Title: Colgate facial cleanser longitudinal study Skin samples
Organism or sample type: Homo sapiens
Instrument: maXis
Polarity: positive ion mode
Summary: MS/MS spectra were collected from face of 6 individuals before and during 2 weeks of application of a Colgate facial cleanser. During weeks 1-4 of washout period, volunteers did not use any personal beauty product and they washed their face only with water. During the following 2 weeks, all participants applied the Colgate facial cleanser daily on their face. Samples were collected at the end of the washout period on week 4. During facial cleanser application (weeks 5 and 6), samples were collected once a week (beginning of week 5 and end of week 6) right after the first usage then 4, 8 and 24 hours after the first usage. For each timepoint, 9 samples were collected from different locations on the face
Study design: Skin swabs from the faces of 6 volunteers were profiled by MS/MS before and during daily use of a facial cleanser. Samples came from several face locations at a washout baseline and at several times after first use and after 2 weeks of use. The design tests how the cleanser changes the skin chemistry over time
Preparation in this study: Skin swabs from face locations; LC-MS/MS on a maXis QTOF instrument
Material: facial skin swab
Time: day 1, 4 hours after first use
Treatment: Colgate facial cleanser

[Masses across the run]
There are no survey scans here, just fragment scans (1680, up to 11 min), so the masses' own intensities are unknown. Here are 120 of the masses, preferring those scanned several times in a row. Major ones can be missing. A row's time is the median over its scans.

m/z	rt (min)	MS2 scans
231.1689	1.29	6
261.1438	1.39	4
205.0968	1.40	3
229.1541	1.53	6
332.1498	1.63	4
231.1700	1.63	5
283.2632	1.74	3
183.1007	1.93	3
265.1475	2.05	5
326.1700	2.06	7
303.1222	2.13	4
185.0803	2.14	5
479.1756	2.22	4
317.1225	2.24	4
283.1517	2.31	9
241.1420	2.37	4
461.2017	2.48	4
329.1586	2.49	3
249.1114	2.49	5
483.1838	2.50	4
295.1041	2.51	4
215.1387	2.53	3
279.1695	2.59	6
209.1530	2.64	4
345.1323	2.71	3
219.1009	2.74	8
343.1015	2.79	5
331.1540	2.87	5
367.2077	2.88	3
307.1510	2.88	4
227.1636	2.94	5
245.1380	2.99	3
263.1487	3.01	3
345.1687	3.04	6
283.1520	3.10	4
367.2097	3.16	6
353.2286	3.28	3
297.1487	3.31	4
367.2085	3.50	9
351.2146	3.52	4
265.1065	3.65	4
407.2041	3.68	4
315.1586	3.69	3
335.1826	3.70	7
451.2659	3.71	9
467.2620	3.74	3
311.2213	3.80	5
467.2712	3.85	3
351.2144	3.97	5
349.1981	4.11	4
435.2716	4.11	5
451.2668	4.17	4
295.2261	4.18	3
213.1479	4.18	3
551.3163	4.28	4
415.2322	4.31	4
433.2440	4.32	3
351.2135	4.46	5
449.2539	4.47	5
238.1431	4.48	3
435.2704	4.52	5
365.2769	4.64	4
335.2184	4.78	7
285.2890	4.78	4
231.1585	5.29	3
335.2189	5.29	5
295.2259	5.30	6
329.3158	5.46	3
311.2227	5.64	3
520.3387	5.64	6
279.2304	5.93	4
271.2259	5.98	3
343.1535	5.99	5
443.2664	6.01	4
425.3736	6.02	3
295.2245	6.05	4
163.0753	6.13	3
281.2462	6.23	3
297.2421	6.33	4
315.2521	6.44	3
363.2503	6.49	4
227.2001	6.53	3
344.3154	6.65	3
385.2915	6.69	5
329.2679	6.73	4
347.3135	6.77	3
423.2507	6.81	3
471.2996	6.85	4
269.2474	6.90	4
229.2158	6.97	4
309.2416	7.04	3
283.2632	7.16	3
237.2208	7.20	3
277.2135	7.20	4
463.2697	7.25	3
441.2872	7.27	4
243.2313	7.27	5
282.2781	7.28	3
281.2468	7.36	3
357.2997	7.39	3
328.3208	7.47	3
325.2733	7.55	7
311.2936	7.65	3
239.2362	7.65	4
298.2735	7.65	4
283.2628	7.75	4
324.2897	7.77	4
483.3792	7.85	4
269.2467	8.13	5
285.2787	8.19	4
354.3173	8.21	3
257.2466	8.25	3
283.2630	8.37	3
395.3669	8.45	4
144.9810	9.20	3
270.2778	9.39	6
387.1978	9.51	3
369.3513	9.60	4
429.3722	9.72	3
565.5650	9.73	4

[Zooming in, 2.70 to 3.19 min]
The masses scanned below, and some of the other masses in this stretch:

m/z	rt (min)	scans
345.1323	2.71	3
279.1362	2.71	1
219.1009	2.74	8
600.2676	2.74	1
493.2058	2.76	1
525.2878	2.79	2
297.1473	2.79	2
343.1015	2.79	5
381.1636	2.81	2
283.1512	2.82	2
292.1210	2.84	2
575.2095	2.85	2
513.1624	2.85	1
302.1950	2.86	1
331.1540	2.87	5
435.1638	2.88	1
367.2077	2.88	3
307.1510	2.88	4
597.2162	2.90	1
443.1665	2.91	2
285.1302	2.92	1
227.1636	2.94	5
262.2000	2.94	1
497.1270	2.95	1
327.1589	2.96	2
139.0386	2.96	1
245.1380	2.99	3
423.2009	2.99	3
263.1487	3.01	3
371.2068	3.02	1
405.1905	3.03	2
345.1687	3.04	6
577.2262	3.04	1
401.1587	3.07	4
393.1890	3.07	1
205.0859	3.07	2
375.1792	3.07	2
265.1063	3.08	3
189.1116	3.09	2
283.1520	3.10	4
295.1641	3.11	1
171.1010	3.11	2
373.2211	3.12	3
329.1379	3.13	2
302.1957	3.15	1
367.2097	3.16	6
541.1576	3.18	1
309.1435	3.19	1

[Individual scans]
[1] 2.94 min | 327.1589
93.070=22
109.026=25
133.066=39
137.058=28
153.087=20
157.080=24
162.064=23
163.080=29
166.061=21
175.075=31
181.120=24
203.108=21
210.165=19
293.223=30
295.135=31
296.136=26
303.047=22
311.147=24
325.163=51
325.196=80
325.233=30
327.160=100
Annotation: Likely formula C20H22O4 ([M+H]+, ion C20H23O4+). Some main peaks are unassigned, so the spectrum may be mixed.

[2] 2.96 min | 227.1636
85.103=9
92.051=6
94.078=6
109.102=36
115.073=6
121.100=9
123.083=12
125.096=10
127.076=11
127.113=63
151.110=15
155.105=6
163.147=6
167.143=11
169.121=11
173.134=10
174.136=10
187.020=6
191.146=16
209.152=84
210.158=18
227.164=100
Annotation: Likely formula C13H22O3 ([M+H]+, ion C13H23O3+). A better scan would help confirm this. (p = 0.92).
Ranked candidates for C13H22O3 [M+H]+:
- 6,6-dimethyl-2,5,10-undecanetrione, CC(=O)CCCC(C)(C)C(=O)CCC(C)=O (22%)
- other (78%)
Peak formulas, by exact mass:
- 109.102 C8H13+
- 121.100 C9H13+
- 125.096 C8H13O+
- 127.076 C7H11O2+
- 155.105 C9H15O2+ (loss of C4H8O)
- 163.147 C12H19+ (loss of CH2O2 + H2O)
- 167.143 C11H19O+ (loss of C2H4O2)
- 169.121 C10H17O2+ (loss of C3H6O)
- 209.152 C13H21O2+ (loss of H2O)
- 227.164 precursor

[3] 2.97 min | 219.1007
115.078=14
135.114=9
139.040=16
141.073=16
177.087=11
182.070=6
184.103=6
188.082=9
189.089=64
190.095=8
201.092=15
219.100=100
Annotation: The ion is C13H15O3+. A better scan would help confirm this.

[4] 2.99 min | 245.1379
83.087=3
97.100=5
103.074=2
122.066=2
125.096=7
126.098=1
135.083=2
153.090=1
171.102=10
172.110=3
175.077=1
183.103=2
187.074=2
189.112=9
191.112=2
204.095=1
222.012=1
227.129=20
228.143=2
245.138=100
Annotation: The ion is C12H21O5+. (p = 0.96).
Peak formulas, by exact mass:
- 83.087 C6H11+
- 97.100 C7H13+
- 103.074 C5H11O2+
- 125.096 C8H13O+
- 153.090 C9H13O2+ (loss of C3H8O3)
- 171.102 C9H15O3+ (loss of C3H6O2)
- 183.103 C10H15O3+ (loss of C2H6O2)
- 189.112 C9H17O4+ (loss of C3H4O)
- 227.129 C12H19O4+ (loss of H2O)
- 245.138 precursor

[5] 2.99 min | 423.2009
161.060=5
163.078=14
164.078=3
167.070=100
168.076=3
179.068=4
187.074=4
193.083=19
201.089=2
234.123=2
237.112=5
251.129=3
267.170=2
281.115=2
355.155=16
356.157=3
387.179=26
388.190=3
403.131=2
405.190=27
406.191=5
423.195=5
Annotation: Tentatively 5,5'-Dimethoxysecoisolariciresinol, COc1cc(CC(CO)C(CO)Cc2cc(OC)c(O)c(OC)c2)cc(OC)c1O (C22H30O8, [M+H]+). (p = 0.56). Class: Dibenzylbutane lignans.
Ranked candidates for C22H30O8 [M+H]+:
- 5,5'-Dimethoxysecoisolariciresinol, COc1cc(CC(CO)C(CO)Cc2cc(OC)c(O)c(OC)c2)cc(OC)c1O (56%)
- other (44%)
Peak formulas, by exact mass:
- 161.060 C10H9O2+
- 167.070 C9H11O3+
- 237.112 C13H17O4+
- 355.155 C21H23O5+
- 387.179 C22H27O6+ (loss of 2 H2O)
- 405.190 C22H29O7+ (loss of H2O)

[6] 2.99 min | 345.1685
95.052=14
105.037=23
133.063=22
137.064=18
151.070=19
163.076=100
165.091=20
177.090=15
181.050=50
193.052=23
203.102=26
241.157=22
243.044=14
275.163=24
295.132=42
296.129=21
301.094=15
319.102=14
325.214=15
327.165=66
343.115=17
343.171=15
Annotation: Likely formula C20H24O5 ([M+H]+, ion C20H25O5+). Some main peaks are unassigned, so the spectrum may be mixed.

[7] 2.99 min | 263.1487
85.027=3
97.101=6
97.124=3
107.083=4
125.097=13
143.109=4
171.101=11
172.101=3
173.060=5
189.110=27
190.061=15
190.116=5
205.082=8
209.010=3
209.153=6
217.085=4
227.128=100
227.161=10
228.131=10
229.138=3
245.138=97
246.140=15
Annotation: Likely formula C12H22O6 ([M+H]+, ion C12H23O6+). (p = 0.93). Class: Hydroxy acids and derivatives. A better scan would help confirm this.
Peak formulas, by exact mass:
- 97.101 C7H13+
- 125.097 C8H13O+
- 171.101 C9H15O3+ (loss of C3H8O3)
- 227.128 C12H19O4+ (loss of 2 H2O)
- 245.138 C12H21O5+ (loss of H2O)

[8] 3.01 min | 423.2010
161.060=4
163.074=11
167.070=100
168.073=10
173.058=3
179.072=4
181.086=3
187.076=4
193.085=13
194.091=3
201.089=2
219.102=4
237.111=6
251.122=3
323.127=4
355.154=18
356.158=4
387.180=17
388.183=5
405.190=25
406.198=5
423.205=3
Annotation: Tentatively 5,5'-Dimethoxysecoisolariciresinol, COc1cc(CC(CO)C(CO)Cc2cc(OC)c(O)c(OC)c2)cc(OC)c1O (C22H30O8, [M+H]+). (p = 0.58). Class: Dibenzylbutane lignans.
Ranked candidates for C22H30O8 [M+H]+:
- 5,5'-Dimethoxysecoisolariciresinol, COc1cc(CC(CO)C(CO)Cc2cc(OC)c(O)c(OC)c2)cc(OC)c1O (58%)
- other (42%)
Peak formulas, by exact mass:
- 163.074 C10H11O2+
- 167.070 C9H11O3+
- 193.085 C11H13O3+
- 219.102 C13H15O3+
- 237.111 C13H17O4+
- 355.154 C21H23O5+
- 387.180 C22H27O6+ (loss of 2 H2O)
- 405.190 C22H29O7+ (loss of H2O)
- 423.205 precursor

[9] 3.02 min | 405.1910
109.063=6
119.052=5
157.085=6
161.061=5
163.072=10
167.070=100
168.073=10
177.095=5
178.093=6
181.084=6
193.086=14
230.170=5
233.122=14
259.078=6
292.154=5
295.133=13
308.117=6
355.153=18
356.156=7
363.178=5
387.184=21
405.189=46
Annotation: Comes out with scan 5, and together they fit one molecule, C22H30O8, as [M+H]+ there and [M+H-H2O]+ here. The ion is then C22H29O7+.
Ranked candidates for C22H28O7 [M+H]+:
- COc1cc(CCC(=O)CC(O)CCc2cc(OC)c(O)c(OC)c2)ccc1O (14%)
- other (86%)
Peak formulas, by exact mass:
- 157.085 C8H13O3+
- 167.070 C9H11O3+
- 181.084 C10H13O3+
- 193.086 C11H13O3+
- 295.133 C19H19O3+
- 355.153 C21H23O5+
- 363.178 C20H27O6+ (loss of C2H2O)
- 405.189 precursor

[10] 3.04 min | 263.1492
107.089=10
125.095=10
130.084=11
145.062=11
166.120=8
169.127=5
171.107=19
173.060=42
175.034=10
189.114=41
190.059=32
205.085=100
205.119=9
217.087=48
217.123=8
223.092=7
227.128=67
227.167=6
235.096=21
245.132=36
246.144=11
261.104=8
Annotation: The ion is C12H23O6+. A better scan would help confirm this. Some main peaks are unassigned, so the spectrum may be mixed.

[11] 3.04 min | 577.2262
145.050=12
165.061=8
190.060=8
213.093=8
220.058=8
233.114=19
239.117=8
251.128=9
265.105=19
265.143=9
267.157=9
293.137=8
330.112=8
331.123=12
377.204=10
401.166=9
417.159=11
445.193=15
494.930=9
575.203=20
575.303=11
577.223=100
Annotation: Tentative composition C27H38NaO12+. A better scan would help confirm this.

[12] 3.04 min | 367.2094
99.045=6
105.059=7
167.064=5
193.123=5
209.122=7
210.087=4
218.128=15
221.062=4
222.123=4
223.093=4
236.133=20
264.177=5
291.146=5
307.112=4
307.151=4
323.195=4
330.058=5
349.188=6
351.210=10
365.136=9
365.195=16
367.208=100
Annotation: Tentative composition C18H32NaO6+. A better scan would help confirm this.

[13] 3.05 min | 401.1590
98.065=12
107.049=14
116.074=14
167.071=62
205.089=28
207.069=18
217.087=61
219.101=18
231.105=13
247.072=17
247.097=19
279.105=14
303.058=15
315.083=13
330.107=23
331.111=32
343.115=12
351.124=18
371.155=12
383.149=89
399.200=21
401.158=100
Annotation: The ion is C22H25O7+. (p = 0.99).
Peak formulas, by exact mass:
- 107.049 C7H7O+
- 167.071 C9H11O3+
- 217.087 C13H13O3+
- 219.101 C13H15O3+
- 247.097 C14H15O4+
- 343.115 C19H19O6+ (loss of C3H6O)
- 351.124 C21H19O5+
- 383.149 C22H23O6+ (loss of H2O)
- 401.158 precursor

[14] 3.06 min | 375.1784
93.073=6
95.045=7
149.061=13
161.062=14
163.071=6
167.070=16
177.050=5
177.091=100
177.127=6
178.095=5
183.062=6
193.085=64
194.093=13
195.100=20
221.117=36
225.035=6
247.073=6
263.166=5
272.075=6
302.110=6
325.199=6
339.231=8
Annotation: Likely formula C21H26O6 ([M+H]+, ion C21H27O6+). (p = 0.87).
Ranked candidates for C21H26O6 [M+H]+:
- C=CCc1cc(OC)c(OC(C)C(O)c2ccc(O)c(OC)c2)c(OC)c1 (10%)
- CC=C(C)C(=O)OCC(=CC)C(=O)OCC=Cc1ccc(OC)c(OC)c1 (4%)
- other (86%)
Peak formulas, by exact mass:
- 167.070 C9H11O3+
- 177.091 C11H13O2+
- 177.127 C12H17O+
- 193.085 C11H13O3+
- 195.100 C11H15O3+
- 221.117 C13H17O3+
- 263.166 C16H23O3+

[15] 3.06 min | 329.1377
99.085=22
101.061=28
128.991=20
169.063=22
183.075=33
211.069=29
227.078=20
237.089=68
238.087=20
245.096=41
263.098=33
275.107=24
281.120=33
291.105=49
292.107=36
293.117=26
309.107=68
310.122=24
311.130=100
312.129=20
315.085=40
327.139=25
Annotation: Likely formula C19H20O5 ([M+H]+, ion C19H21O5+). Some main peaks are unassigned, so the spectrum may be mixed.

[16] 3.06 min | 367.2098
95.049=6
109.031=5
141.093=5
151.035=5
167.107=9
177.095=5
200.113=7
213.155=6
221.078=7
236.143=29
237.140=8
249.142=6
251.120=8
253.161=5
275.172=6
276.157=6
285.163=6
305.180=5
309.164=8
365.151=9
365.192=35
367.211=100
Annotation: Tentative composition C18H32NaO6+. A better scan would help confirm this.

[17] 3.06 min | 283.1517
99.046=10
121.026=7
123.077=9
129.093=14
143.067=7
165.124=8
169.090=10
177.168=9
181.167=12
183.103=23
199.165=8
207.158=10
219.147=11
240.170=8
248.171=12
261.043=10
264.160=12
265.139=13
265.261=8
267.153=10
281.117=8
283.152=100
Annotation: Tentative composition C15H23O5+. A better scan would help confirm this.

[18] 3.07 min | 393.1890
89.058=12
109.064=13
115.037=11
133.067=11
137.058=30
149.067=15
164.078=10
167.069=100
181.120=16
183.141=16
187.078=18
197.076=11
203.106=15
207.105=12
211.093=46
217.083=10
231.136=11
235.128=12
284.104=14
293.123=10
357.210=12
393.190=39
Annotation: Tentative composition C21H29O7+. This ion alone may not settle the call.

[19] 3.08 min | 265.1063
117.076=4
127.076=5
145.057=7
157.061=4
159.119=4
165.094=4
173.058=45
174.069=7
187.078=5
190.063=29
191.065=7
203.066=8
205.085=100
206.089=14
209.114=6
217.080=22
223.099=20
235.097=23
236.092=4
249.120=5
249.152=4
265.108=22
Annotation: Tentative composition C14H17O5+. A better scan would help confirm this. (p = 0.86).
Peak formulas, by exact mass:
- 127.076 C7H11O2+
- 205.085 C12H13O3+ (loss of C2H4O2)
- 235.097 C13H15O4+ (loss of CH2O)
- 265.108 precursor

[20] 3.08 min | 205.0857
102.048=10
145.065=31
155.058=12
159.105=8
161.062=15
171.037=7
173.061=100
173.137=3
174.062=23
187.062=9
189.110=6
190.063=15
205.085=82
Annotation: The ion is C12H13O3+. A better scan would help confirm this.

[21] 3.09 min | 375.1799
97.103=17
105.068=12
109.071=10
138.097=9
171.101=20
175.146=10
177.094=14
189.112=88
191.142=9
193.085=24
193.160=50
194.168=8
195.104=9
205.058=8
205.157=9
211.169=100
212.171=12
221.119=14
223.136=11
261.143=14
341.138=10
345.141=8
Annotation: Tentative composition C21H27O6+. (p = 0.69).
Ranked candidates for C21H26O6 [M+H]+:
- C=CCc1cc(OC)c(OC(C)C(O)c2ccc(O)c(OC)c2)c(OC)c1 (25%)
- other (75%)
Peak formulas, by exact mass:
- 171.101 C9H15O3+
- 189.112 C9H17O4+
- 191.142 C13H19O+
- 193.085 C11H13O3+
- 193.160 C13H21O+
- 205.157 C14H21O+
- 211.169 C13H23O2+
- 341.138 C20H21O5+

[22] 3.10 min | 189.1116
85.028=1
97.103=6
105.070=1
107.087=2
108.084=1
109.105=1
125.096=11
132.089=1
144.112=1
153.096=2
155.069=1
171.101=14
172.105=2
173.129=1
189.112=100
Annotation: The ion is C9H17O4+. A better scan would help confirm this. (p = 0.97).
Peak formulas, by exact mass:
- 85.028 C4H5O2+
- 105.070 C8H9+
- 125.096 C8H13O+ (loss of CH2O2 + H2O)
- 155.069 C8H11O3+
- 171.101 C9H15O3+ (loss of H2O)
- 189.112 precursor

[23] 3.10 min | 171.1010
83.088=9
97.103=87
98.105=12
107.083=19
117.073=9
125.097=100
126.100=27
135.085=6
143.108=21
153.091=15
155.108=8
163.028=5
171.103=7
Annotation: The ion is C9H15O3+. A better scan would help confirm this.

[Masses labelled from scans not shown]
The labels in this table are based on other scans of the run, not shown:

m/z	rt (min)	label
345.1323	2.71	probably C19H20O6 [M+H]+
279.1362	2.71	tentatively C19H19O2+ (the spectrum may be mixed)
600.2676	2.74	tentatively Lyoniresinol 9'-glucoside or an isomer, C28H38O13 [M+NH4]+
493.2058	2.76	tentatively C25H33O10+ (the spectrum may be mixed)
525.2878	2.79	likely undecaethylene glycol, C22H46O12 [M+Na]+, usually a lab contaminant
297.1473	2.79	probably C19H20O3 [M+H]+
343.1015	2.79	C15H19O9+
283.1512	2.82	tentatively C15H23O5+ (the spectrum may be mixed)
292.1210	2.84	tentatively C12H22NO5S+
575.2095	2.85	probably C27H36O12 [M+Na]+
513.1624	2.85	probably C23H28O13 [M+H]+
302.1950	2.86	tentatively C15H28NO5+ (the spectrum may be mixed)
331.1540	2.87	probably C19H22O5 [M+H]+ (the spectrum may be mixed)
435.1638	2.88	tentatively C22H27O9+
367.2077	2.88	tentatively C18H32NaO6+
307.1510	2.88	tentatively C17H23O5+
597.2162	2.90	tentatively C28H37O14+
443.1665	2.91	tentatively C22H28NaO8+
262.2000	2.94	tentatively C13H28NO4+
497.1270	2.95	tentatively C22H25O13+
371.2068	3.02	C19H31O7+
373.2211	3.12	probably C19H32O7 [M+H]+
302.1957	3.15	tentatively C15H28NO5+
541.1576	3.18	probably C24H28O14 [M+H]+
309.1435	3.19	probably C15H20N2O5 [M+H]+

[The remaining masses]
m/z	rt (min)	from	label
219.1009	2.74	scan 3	probably C13H15O3+
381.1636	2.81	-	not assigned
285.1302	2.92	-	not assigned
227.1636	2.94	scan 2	probably C13H22O3 [M+H]+
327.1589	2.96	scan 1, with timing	probably [M+H-H2O]+ of the molecule that gives 345.1687 (C20H24O5)
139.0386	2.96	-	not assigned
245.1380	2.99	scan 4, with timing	probably [M+H-H2O]+ of the molecule that gives 263.1487 (C12H22O6)
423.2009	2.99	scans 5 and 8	tentatively 5,5'-Dimethoxysecoisolariciresinol, C22H30O8 [M+H]+
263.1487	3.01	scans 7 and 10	probably C12H22O6 [M+H]+
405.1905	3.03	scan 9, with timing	probably [M+H-H2O]+ of the molecule that gives 423.2009 (tentatively 5,5'-Dimethoxysecoisolariciresinol)
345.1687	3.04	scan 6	probably C20H24O5 [M+H]+ (the spectrum may be mixed)
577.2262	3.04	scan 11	tentatively C27H38NaO12+
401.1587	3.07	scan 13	C22H25O7+
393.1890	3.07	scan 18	tentatively C21H29O7+
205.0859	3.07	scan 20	probably C12H13O3+
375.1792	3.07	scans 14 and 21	probably C21H26O6 [M+H]+
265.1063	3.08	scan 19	tentatively C14H17O5+
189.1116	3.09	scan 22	probably C9H17O4+
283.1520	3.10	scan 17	tentatively C15H23O5+
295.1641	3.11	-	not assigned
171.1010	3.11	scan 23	probably C9H15O3+
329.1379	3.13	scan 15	probably C19H20O5 [M+H]+ (the spectrum may be mixed)
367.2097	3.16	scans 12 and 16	tentatively C18H32NaO6+

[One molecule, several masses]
- At 2.99 min, 2 masses probably come from one molecule, tentatively 5,5'-Dimethoxysecoisolariciresinol (C22H30O8): 423.2009 [M+H]+ and 405.1905 [M+H-H2O]+.
- At 3.01 min, 2 masses probably come from one molecule, C12H22O6: 263.1487 [M+H]+ and 245.1380 [M+H-H2O]+.
- At 3.04 min, 2 masses probably come from one molecule, C20H24O5: 345.1687 [M+H]+ and 327.1589 [M+H-H2O]+.